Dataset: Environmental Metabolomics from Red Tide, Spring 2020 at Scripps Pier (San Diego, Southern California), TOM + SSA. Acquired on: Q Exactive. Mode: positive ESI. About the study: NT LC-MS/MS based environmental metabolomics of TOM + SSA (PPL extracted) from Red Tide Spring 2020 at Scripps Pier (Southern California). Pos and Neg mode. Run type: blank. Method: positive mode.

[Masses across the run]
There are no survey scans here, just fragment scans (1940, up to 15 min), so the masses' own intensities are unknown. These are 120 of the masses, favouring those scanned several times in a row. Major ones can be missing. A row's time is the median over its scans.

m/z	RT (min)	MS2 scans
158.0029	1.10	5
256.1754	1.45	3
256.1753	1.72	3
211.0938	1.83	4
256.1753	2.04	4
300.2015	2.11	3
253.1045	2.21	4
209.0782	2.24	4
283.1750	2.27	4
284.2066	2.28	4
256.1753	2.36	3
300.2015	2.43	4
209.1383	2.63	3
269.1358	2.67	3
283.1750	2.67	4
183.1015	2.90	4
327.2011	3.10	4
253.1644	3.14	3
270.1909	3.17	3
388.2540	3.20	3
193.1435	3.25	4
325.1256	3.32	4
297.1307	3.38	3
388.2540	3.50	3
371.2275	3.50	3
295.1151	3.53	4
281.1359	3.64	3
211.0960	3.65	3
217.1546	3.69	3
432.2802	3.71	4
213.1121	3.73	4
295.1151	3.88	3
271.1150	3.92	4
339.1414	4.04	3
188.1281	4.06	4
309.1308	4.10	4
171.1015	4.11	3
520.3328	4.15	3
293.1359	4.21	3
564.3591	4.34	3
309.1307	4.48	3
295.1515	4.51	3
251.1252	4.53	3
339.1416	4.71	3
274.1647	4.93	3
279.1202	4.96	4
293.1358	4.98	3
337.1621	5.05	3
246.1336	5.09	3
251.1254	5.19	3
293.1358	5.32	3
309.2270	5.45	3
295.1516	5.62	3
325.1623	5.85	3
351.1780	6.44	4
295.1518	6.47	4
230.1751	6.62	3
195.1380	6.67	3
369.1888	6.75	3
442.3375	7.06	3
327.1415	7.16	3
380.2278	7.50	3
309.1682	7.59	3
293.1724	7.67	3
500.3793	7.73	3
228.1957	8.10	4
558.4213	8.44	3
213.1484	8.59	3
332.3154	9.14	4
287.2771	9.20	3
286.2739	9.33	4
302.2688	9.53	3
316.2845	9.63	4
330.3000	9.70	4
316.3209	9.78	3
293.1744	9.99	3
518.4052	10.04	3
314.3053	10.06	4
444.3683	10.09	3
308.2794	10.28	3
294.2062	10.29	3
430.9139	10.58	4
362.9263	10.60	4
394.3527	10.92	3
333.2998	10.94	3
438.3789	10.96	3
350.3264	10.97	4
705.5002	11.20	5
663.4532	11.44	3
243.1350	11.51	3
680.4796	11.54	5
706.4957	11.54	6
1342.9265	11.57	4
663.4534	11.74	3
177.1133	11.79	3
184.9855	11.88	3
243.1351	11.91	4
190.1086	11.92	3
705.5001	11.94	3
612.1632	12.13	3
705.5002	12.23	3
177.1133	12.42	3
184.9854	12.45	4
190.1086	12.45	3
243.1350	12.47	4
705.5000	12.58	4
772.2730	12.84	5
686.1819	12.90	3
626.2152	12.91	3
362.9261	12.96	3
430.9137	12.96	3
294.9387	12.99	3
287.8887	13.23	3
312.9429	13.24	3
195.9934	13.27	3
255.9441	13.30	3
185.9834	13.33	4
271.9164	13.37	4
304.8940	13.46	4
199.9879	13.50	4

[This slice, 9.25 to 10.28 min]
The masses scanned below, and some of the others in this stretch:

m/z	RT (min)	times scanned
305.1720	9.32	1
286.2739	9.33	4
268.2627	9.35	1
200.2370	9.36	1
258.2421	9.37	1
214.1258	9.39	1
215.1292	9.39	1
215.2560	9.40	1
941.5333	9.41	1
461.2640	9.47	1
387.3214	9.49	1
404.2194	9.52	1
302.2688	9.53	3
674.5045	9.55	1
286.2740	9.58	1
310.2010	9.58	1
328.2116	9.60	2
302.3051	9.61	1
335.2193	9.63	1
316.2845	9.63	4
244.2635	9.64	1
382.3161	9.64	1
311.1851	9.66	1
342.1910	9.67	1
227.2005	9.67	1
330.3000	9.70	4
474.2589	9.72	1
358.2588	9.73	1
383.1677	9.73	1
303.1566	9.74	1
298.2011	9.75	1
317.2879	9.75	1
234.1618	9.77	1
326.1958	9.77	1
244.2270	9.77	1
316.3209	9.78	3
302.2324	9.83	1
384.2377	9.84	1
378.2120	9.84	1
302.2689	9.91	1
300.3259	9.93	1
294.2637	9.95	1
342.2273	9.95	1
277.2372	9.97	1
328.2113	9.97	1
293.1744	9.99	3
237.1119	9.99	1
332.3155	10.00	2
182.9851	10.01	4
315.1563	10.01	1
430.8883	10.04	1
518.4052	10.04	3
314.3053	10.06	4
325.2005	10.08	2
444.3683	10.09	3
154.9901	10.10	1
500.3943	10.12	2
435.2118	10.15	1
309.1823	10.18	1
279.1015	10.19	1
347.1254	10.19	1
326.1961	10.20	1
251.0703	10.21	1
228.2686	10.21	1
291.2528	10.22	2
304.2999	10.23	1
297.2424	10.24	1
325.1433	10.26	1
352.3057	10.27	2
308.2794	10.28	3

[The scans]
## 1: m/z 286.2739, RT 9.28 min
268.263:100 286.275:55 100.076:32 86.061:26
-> C17H36NO2+; most likely C17H35NO2 as [M+H]+. No structure assigned. Estimated probability 0.90.
Peaks: 86.061: C4H8NO+; 100.076: C5H10NO+; 268.263: C17H34NO+; 286.275: precursor

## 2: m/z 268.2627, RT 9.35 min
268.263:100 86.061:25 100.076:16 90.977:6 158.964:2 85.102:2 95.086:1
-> Comes out with scan 1, and the two masses fit one molecule, C17H35NO2, as [M+H]+ there and [M+H-H2O]+ here. So this ion is probably C17H34NO+.
Possible structures for C17H33NO [M+H]+ (probability): 1-tridecylpyrrolidin-2-one, CCCCCCCCCCCCCN1CCCC1=O: 12%; none of these: 88%
Peaks: 85.102: C6H13+; 86.061: C4H8NO+; 95.086: C7H11+; 100.076: C5H10NO+; 268.263: precursor

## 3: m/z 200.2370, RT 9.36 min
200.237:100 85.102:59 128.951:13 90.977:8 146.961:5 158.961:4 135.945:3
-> Composition C13H30N+; not identified further. Estimated probability 0.93.
Peaks: 85.102: C6H13+; 200.237: precursor

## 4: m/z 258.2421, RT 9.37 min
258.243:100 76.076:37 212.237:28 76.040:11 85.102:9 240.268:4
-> C15H32NO2+; most likely C15H31NO2 as [M+H]+. No structure assigned. Estimated probability 0.95. Likely class: Carboxylic acids and derivatives.
Possible structures for C15H31NO2 [M+H]+ (probability): 2-(tridecylamino)acetic acid, CCCCCCCCCCCCCNCC(=O)O: 21%; none of these: 79%
Peaks: 76.040: C2H6NO2+; 76.076: C3H10NO+; 85.102: C6H13+; 212.237: C14H30N+; 258.243: precursor

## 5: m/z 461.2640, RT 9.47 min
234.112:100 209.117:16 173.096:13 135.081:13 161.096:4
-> C25H37N2O6+; most likely C25H33NO6 as [M+NH4]+. No structure assigned. Estimated probability 0.93.
Possible structures for C25H33NO6 [M+NH4]+ (probability): CC(C)OCC(O)COc1ccc(C(C)(C)c2ccc(OCC3CNC(=O)O3)cc2)cc1 (in silico): 20%; none of these: 80%
Peaks: 135.081: C9H11O+; 161.096: C11H13O+; 173.096: C12H13O+; 209.117: C12H17O3+; 234.112: C13H16NO3+

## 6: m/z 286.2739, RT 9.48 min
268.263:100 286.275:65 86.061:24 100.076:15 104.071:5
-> C17H36NO2+; most likely C17H35NO2 as [M+H]+. No structure assigned. Estimated probability 0.89.
Peaks: 86.061: C4H8NO+; 100.076: C5H10NO+; 104.071: C4H10NO2+; 268.263: C17H34NO+; 286.275: precursor

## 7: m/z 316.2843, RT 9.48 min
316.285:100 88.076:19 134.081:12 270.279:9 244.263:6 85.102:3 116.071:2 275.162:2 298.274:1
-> Composition C18H38NO3+; not identified further. Estimated probability 0.96.
Peaks: 85.102: C6H13+; 88.076: C4H10NO+; 116.071: C5H10NO2+; 134.081: C5H12NO3+; 244.263: C15H34NO+; 298.274: C18H36NO2+; 316.285: precursor

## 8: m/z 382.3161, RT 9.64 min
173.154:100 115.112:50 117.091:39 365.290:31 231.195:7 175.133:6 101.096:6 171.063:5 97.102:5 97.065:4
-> C19H44NO6+; most likely C19H40O6 as [M+NH4]+. No structure assigned. Estimated probability 0.98. Likely class: Organooxygen compounds.
Peaks: 97.065: C6H9O+; 97.102: C7H13+; 101.096: C6H13O+; 115.112: C7H15O+; 117.091: C6H13O2+; 173.154: C10H21O2+; 175.133: C9H19O3+; 365.290: C19H41O6+

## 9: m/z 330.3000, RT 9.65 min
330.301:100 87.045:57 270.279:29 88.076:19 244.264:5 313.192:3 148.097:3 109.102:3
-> Composition C19H40NO3+; not identified further. Estimated probability 0.98.
Possible structures for C19H39NO3 [M+H]+ (probability): CCCCCCCCCCCCCN(CCO)CCOC(C)=O (in silico): 14%; none of these: 86%
Peaks: 87.045: C4H7O2+; 88.076: C4H10NO+; 109.102: C8H13+; 148.097: C6H14NO3+; 244.264: C15H34NO+; 330.301: precursor

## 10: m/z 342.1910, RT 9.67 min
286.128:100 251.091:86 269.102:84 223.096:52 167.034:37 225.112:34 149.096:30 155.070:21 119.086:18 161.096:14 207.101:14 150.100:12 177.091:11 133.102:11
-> Composition C17H28NO6+; not identified further. Estimated probability 0.97.
Peaks: 119.086: C9H11+; 133.102: C10H13+; 149.096: C10H13O+; 155.070: C8H11O3+; 161.096: C11H13O+; 167.034: C8H7O4+; 177.091: C11H13O2+; 207.101: C12H15O3+; 223.096: C12H15O4+; 225.112: C12H17O4+; 286.128: C13H20NO6+

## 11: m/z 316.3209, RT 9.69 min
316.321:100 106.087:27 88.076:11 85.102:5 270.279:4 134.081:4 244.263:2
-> Composition C19H42NO2+; not identified further. Estimated probability 1.00.
Peaks: 85.102: C6H13+; 244.263: C15H34NO+; 316.321: precursor

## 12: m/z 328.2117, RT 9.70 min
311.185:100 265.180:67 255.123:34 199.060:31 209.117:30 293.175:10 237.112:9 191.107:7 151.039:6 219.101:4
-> Composition C17H30NO5+; not identified further. Estimated probability 0.99.
Peaks: 151.039: C8H7O3+; 199.060: C9H11O5+; 209.117: C12H17O3+; 255.123: C13H19O5+; 265.180: C16H25O3+; 293.175: C17H25O4+; 311.185: C17H27O5+

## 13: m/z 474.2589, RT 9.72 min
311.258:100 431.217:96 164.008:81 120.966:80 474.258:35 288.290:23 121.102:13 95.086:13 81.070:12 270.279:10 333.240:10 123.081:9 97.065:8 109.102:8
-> C21H42NNaO7P+; most likely C21H42NO7P as [M+Na]+. No structure assigned. Estimated probability 0.97.
Peaks: 81.070: C6H9+; 95.086: C7H11+; 97.065: C6H9O+; 109.102: C8H13+; 121.102: C9H13+; 123.081: C8H11O+; 164.008: C2H8NNaO4P+; 270.279: C17H36NO+; 288.290: C17H38NO2+; 311.258: C19H35O3+; 431.217: C19H37NaO7P+; 474.258: precursor

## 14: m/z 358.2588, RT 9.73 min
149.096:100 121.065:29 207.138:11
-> Best ion formula, uncertain: C19H36NO5+. Another ion of the same compound would help confirm this. Estimated probability 0.58.
Peaks: 121.065: C8H9O+; 149.096: C10H13O+

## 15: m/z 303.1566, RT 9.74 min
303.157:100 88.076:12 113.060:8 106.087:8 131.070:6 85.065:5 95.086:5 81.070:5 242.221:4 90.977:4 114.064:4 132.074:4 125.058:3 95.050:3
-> C16H24NaO4+; most likely C16H24O4 as [M+Na]+. No structure assigned.

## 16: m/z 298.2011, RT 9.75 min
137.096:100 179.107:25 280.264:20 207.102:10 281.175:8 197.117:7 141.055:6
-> Appears at about the same time as scan 15, and together they fit one molecule, C16H24O4, as [M+Na]+ there and [M+NH4]+ here. So this ion is probably C16H28NO4+.
Peaks: 137.096: C9H13O+; 141.055: C7H9O3+; 179.107: C11H15O2+; 197.117: C11H17O3+; 281.175: C16H25O4+

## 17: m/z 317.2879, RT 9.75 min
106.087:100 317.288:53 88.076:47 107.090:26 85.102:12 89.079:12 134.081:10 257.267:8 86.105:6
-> [M+H]+ of C18H37NO3; a weak lead is N,N-bis(2-hydroxyethyl)tetradecanamide, CCCCCCCCCCCCCC(=O)N(CCO)CCO or something close to it. Estimated probability 0.60. Likely class: Fatty Acyls. What was isolated is the M+1 isotope of that ion.

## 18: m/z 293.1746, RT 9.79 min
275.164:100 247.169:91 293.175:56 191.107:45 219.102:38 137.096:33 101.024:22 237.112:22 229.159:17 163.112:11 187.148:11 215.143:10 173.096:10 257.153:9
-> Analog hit: Terrecyclic Acid | C=C1C(=O)CC2C3CCC(C(=O)O)C12CC3(C)C | [M+H]+ | delta +44.0262 | +C2H4O. Likely C17H24O4, observed as [M+H]+. Treat the relationship as a lead only.
Peaks: 137.096: C9H13O+; 163.112: C11H15O+; 173.096: C12H13O+; 187.148: C14H19+; 191.107: C12H15O2+; 215.143: C15H19O+; 219.102: C13H15O3+; 229.159: C16H21O+; 237.112: C13H17O4+; 247.169: C16H23O2+; 275.164: C17H23O3+; 293.175: precursor

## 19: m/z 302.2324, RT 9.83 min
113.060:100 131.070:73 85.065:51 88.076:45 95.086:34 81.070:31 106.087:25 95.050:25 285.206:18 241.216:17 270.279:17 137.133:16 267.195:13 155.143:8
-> Composition C16H32NO4+; not identified further. Estimated probability 1.00.
Peaks: 81.070: C6H9+; 85.065: C5H9O+; 95.050: C6H7O+; 95.086: C7H11+; 113.060: C6H9O2+; 131.070: C6H11O3+; 137.133: C10H17+; 155.143: C10H19O+; 241.216: C15H29O2+; 285.206: C16H29O4+

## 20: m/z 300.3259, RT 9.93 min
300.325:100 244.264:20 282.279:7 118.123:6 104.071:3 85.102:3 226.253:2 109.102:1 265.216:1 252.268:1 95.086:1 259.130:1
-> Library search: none. Formula: undetermined. Neutral losses: C4H8 to 244.264. Fragments with one fitting formula: 118.123 C6H16NO+, 85.102 C6H13+.

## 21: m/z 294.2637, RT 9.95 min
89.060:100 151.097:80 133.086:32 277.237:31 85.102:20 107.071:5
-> C15H36NO4+; most likely C15H32O4 as [M+NH4]+. No structure assigned. Estimated probability 0.99.
Possible structures for C15H32O4 [M+NH4]+ (probability): 2-[2-(2-nonoxyethoxy)ethoxy]ethanol, CCCCCCCCCOCCOCCOCCO: 45%; 2-[2-[2-(7-methyloctoxy)ethoxy]ethoxy]ethanol, CC(C)CCCCCCOCCOCCOCCO: 4%; none of these: 51%
Peaks: 85.102: C6H13+; 107.071: C4H11O3+; 151.097: C6H15O4+; 277.237: C15H33O4+

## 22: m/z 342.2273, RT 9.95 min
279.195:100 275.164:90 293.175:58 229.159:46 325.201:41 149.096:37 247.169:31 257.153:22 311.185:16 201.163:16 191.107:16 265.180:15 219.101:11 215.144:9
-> C18H32NO5+; most likely C18H28O5 as [M+NH4]+. No structure assigned. Estimated probability 0.99.
Peaks: 149.096: C10H13O+; 201.163: C15H21+; 215.144: C15H19O+; 229.159: C16H21O+; 247.169: C16H23O2+; 265.180: C16H25O3+; 279.195: C17H27O3+; 325.201: C18H29O5+

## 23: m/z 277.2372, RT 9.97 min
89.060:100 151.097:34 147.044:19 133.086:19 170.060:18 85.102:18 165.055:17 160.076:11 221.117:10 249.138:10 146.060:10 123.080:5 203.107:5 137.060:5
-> Elutes with scan 21, and together they fit one molecule, C15H32O4, as [M+NH4]+ there and [M+H]+ here. Tentatively 2-[2-(2-nonoxyethoxy)ethoxy]ethanol, CCCCCCCCCOCCOCCOCCO (C15H32O4, [M+H]+). Estimated probability 0.58.
Possible structures for C15H32O4 [M+H]+ (probability): 2-[2-(2-nonoxyethoxy)ethoxy]ethanol, CCCCCCCCCOCCOCCOCCO: 58%; none of these: 42%
Peaks: 85.102: C6H13+; 123.080: C8H11O+; 151.097: C6H15O4+

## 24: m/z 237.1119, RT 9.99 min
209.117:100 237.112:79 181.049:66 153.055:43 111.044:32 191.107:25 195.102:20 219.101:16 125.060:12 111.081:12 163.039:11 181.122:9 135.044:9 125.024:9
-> Composition C13H17O4+; not identified further. Estimated probability 0.99.
Peaks: 111.044: C6H7O2+; 111.081: C7H11O+; 125.024: C6H5O3+; 125.060: C7H9O2+; 135.044: C8H7O2+; 153.055: C8H9O3+; 163.039: C9H7O3+; 181.049: C9H9O4+; 181.122: C11H17O2+; 191.107: C12H15O2+; 195.102: C11H15O3+; 209.117: C12H17O3+; 219.101: C13H15O3+; 237.112: precursor

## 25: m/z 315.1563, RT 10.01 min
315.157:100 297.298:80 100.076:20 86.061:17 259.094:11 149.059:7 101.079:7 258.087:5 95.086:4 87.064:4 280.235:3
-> This mass peaks at the same time as that of scan 18, and the two masses fit one molecule, C17H24O4, as [M+H]+ there and [M+Na]+ here. The ion is then C17H24NaO4+.

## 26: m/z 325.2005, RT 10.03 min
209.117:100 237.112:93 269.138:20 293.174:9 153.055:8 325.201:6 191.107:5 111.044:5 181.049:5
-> C18H29O5+; most likely C18H28O5 as [M+H]+. No structure assigned. Estimated probability 0.84.
Peaks: 111.044: C6H7O2+; 153.055: C8H9O3+; 181.049: C9H9O4+; 191.107: C12H15O2+; 209.117: C12H17O3+; 237.112: C13H17O4+; 325.201: precursor

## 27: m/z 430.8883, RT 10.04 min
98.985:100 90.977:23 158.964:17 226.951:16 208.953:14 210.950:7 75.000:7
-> Reads as inorganic or metal-containing ion. Estimated probability 0.80.

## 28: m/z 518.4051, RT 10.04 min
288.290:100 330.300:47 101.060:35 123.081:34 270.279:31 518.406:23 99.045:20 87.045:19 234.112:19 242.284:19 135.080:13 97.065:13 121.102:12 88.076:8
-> Best ion formula, uncertain: C28H56NO7+. Another ion of the same compound would help confirm this. Estimated probability 0.76.
Peaks: 87.045: C4H7O2+; 88.076: C4H10NO+; 97.065: C6H9O+; 99.045: C5H7O2+; 101.060: C5H9O2+; 121.102: C9H13+; 123.081: C8H11O+; 135.080: C9H11O+; 234.112: C13H16NO3+; 288.290: C17H38NO2+; 518.406: precursor

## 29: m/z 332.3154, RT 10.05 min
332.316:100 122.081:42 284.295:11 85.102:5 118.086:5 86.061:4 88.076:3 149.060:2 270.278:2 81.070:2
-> C19H42NO3+; most likely C19H41NO3 as [M+H]+. No structure assigned. Estimated probability 0.77.
Possible structures for C19H41NO3 [M+H]+ (probability): CCCCCCCCCCCCCCC[N+]([O-])(CCO)CCO (in silico): 19%; none of these: 81%
Peaks: 81.070: C6H9+; 85.102: C6H13+; 86.061: C4H8NO+; 88.076: C4H10NO+; 118.086: C5H12NO2+; 122.081: C4H12NO3+; 332.316: precursor

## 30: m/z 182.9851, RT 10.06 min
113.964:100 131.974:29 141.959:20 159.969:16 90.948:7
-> Reads as inorganic or metal-containing ion. Estimated probability 0.80.

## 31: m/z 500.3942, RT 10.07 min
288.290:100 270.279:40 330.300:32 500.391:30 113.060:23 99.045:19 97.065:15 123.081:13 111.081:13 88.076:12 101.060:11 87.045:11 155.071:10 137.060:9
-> Best ion formula, uncertain: C28H54NO6+. Estimated probability 0.82.
Peaks: 87.045: C4H7O2+; 88.076: C4H10NO+; 97.065: C6H9O+; 99.045: C5H7O2+; 101.060: C5H9O2+; 111.081: C7H11O+; 113.060: C6H9O2+; 123.081: C8H11O+; 137.060: C8H9O2+; 155.071: C8H11O3+; 270.279: C17H36NO+; 288.290: C17H38NO2+; 330.300: C19H40NO3+; 500.391: precursor

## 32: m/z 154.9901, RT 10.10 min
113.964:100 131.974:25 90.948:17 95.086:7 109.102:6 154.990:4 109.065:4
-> Reads as iron adduct ion (FeC4H7N2O+). Estimated probability 0.92.

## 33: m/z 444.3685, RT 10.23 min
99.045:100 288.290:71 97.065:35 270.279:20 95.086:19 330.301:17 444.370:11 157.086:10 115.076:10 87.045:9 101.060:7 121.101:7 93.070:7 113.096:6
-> Best ion formula, uncertain: C25H50NO5+. Estimated probability 0.82.
Peaks: 87.045: C4H7O2+; 93.070: C7H9+; 95.086: C7H11+; 97.065: C6H9O+; 99.045: C5H7O2+; 101.060: C5H9O2+; 113.096: C7H13O+; 115.076: C6H11O2+; 121.101: C9H13+; 157.086: C8H13O3+; 270.279: C17H36NO+; 330.301: C19H40NO3+; 444.370: precursor

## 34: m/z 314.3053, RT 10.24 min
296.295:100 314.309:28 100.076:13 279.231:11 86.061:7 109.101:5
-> Elutes with scan 29, and the two masses fit one molecule, C19H41NO3, as [M+H]+ there and [M+H-H2O]+ here. So this ion is probably C19H40NO2+.
Peaks: 86.061: C4H8NO+; 100.076: C5H10NO+; 109.101: C8H13+; 296.295: C19H38NO+; 314.309: precursor

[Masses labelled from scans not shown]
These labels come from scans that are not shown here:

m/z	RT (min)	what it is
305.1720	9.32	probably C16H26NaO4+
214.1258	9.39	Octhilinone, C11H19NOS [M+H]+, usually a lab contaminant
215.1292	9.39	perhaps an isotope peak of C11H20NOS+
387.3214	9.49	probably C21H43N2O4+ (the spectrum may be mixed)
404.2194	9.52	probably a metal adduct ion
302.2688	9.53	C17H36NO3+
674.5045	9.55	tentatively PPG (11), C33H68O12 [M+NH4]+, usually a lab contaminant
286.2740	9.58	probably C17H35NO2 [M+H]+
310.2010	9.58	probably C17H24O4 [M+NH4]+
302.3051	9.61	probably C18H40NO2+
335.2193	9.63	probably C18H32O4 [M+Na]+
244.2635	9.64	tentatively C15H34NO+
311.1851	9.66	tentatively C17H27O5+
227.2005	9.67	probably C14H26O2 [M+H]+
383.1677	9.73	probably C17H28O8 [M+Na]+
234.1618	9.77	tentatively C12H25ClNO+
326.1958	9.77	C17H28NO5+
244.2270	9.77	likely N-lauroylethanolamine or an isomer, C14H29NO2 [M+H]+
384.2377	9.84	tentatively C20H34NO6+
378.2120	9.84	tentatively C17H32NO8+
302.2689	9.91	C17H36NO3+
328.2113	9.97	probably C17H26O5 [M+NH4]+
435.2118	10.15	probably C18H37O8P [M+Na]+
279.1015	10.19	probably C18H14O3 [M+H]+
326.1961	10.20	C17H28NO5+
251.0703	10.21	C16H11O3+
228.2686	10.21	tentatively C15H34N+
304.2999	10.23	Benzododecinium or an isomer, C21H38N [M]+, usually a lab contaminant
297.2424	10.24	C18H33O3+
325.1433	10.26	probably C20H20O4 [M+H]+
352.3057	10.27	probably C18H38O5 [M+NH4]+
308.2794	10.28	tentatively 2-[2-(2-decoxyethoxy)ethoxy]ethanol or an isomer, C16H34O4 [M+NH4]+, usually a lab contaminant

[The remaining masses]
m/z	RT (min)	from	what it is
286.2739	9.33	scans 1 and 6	probably C17H35NO2 [M+H]+
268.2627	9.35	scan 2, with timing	probably [M+H-H2O]+ of the molecule that gives 286.2739 (C17H35NO2)
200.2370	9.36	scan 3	C13H30N+
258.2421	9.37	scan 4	probably C15H31NO2 [M+H]+
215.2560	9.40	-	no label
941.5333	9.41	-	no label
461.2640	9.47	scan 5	probably C25H33NO6 [M+NH4]+
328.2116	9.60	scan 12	C17H30NO5+
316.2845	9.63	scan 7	C18H38NO3+
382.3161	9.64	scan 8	probably C19H40O6 [M+NH4]+
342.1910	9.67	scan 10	C17H28NO6+
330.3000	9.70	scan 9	C19H40NO3+
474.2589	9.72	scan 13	probably C21H42NO7P [M+Na]+
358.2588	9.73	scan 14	tentatively C19H36NO5+
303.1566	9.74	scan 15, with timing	probably [M+Na]+ of the molecule that gives 298.2011 (C16H24O4)
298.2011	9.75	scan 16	probably C16H24O4 [M+NH4]+
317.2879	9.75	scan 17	perhaps an isotope peak of C18H38NO3+
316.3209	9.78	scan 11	C19H42NO2+
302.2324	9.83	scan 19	C16H32NO4+
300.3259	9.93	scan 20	no label
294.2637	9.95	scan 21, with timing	probably [M+NH4]+ of the molecule that gives 277.2372 (tentatively 2-[2-(2-nonoxyethoxy)ethoxy]ethanol), usually a lab contaminant
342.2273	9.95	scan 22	probably C18H28O5 [M+NH4]+
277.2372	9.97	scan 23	tentatively 2-[2-(2-nonoxyethoxy)ethoxy]ethanol, C15H32O4 [M+H]+, usually a lab contaminant
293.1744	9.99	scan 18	probably C17H24O4 [M+H]+
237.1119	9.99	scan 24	C13H17O4+
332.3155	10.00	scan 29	probably C19H41NO3 [M+H]+
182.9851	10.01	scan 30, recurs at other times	probably an inorganic or metal-containing ion (perhaps background, or a peak's tail)
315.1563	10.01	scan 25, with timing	probably [M+Na]+ of the molecule that gives 293.1744 (C17H24O4)
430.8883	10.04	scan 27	probably an inorganic or metal-containing ion
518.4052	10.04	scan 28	tentatively C28H56NO7+
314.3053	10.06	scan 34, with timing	probably [M+H-H2O]+ of the molecule that gives 332.3155 (C19H41NO3)
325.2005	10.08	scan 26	probably C18H28O5 [M+H]+
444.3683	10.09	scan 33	tentatively C25H50NO5+
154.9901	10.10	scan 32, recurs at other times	probably an iron adduct ion (perhaps background, or a peak's tail)
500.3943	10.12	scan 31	tentatively C28H54NO6+
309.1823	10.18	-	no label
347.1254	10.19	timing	probably [M+Na]+ of the molecule that gives 325.1433 (C20H20O4)
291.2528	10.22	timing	probably [M+H]+ of the molecule that gives 308.2794 (tentatively 2-[2-(2-decoxyethoxy)ethoxy]ethanol or an isomer), usually a lab contaminant

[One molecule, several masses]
- At 9.33 min, 2 masses probably come from one molecule, C17H35NO2: 286.2739 [M+H]+ and 268.2627 [M+H-H2O]+.
- At 9.75 min, 2 masses probably come from one molecule, C16H24O4: 298.2011 [M+NH4]+ and 303.1566 [M+Na]+.
- At 9.97 min, 2 masses probably come from one molecule, tentatively 2-[2-(2-nonoxyethoxy)ethoxy]ethanol (C15H32O4), usually a lab contaminant: 277.2372 [M+H]+ and 294.2637 [M+NH4]+.
- At 9.99 min, 2 masses probably come from one molecule, C17H24O4: 293.1744 [M+H]+ and 315.1563 [M+Na]+.
- At 10.00 min, 2 masses probably come from one molecule, C19H41NO3: 332.3155 [M+H]+ and 314.3053 [M+H-H2O]+.
- At 10.26 min, 2 masses probably come from one molecule, C20H20O4: 325.1433 [M+H]+ and 347.1254 [M+Na]+.
- At 10.28 min, 2 masses probably come from one molecule, tentatively 2-[2-(2-decoxyethoxy)ethoxy]ethanol or an isomer (C16H34O4), usually a lab contaminant: 308.2794 [M+NH4]+ and 291.2528 [M+H]+.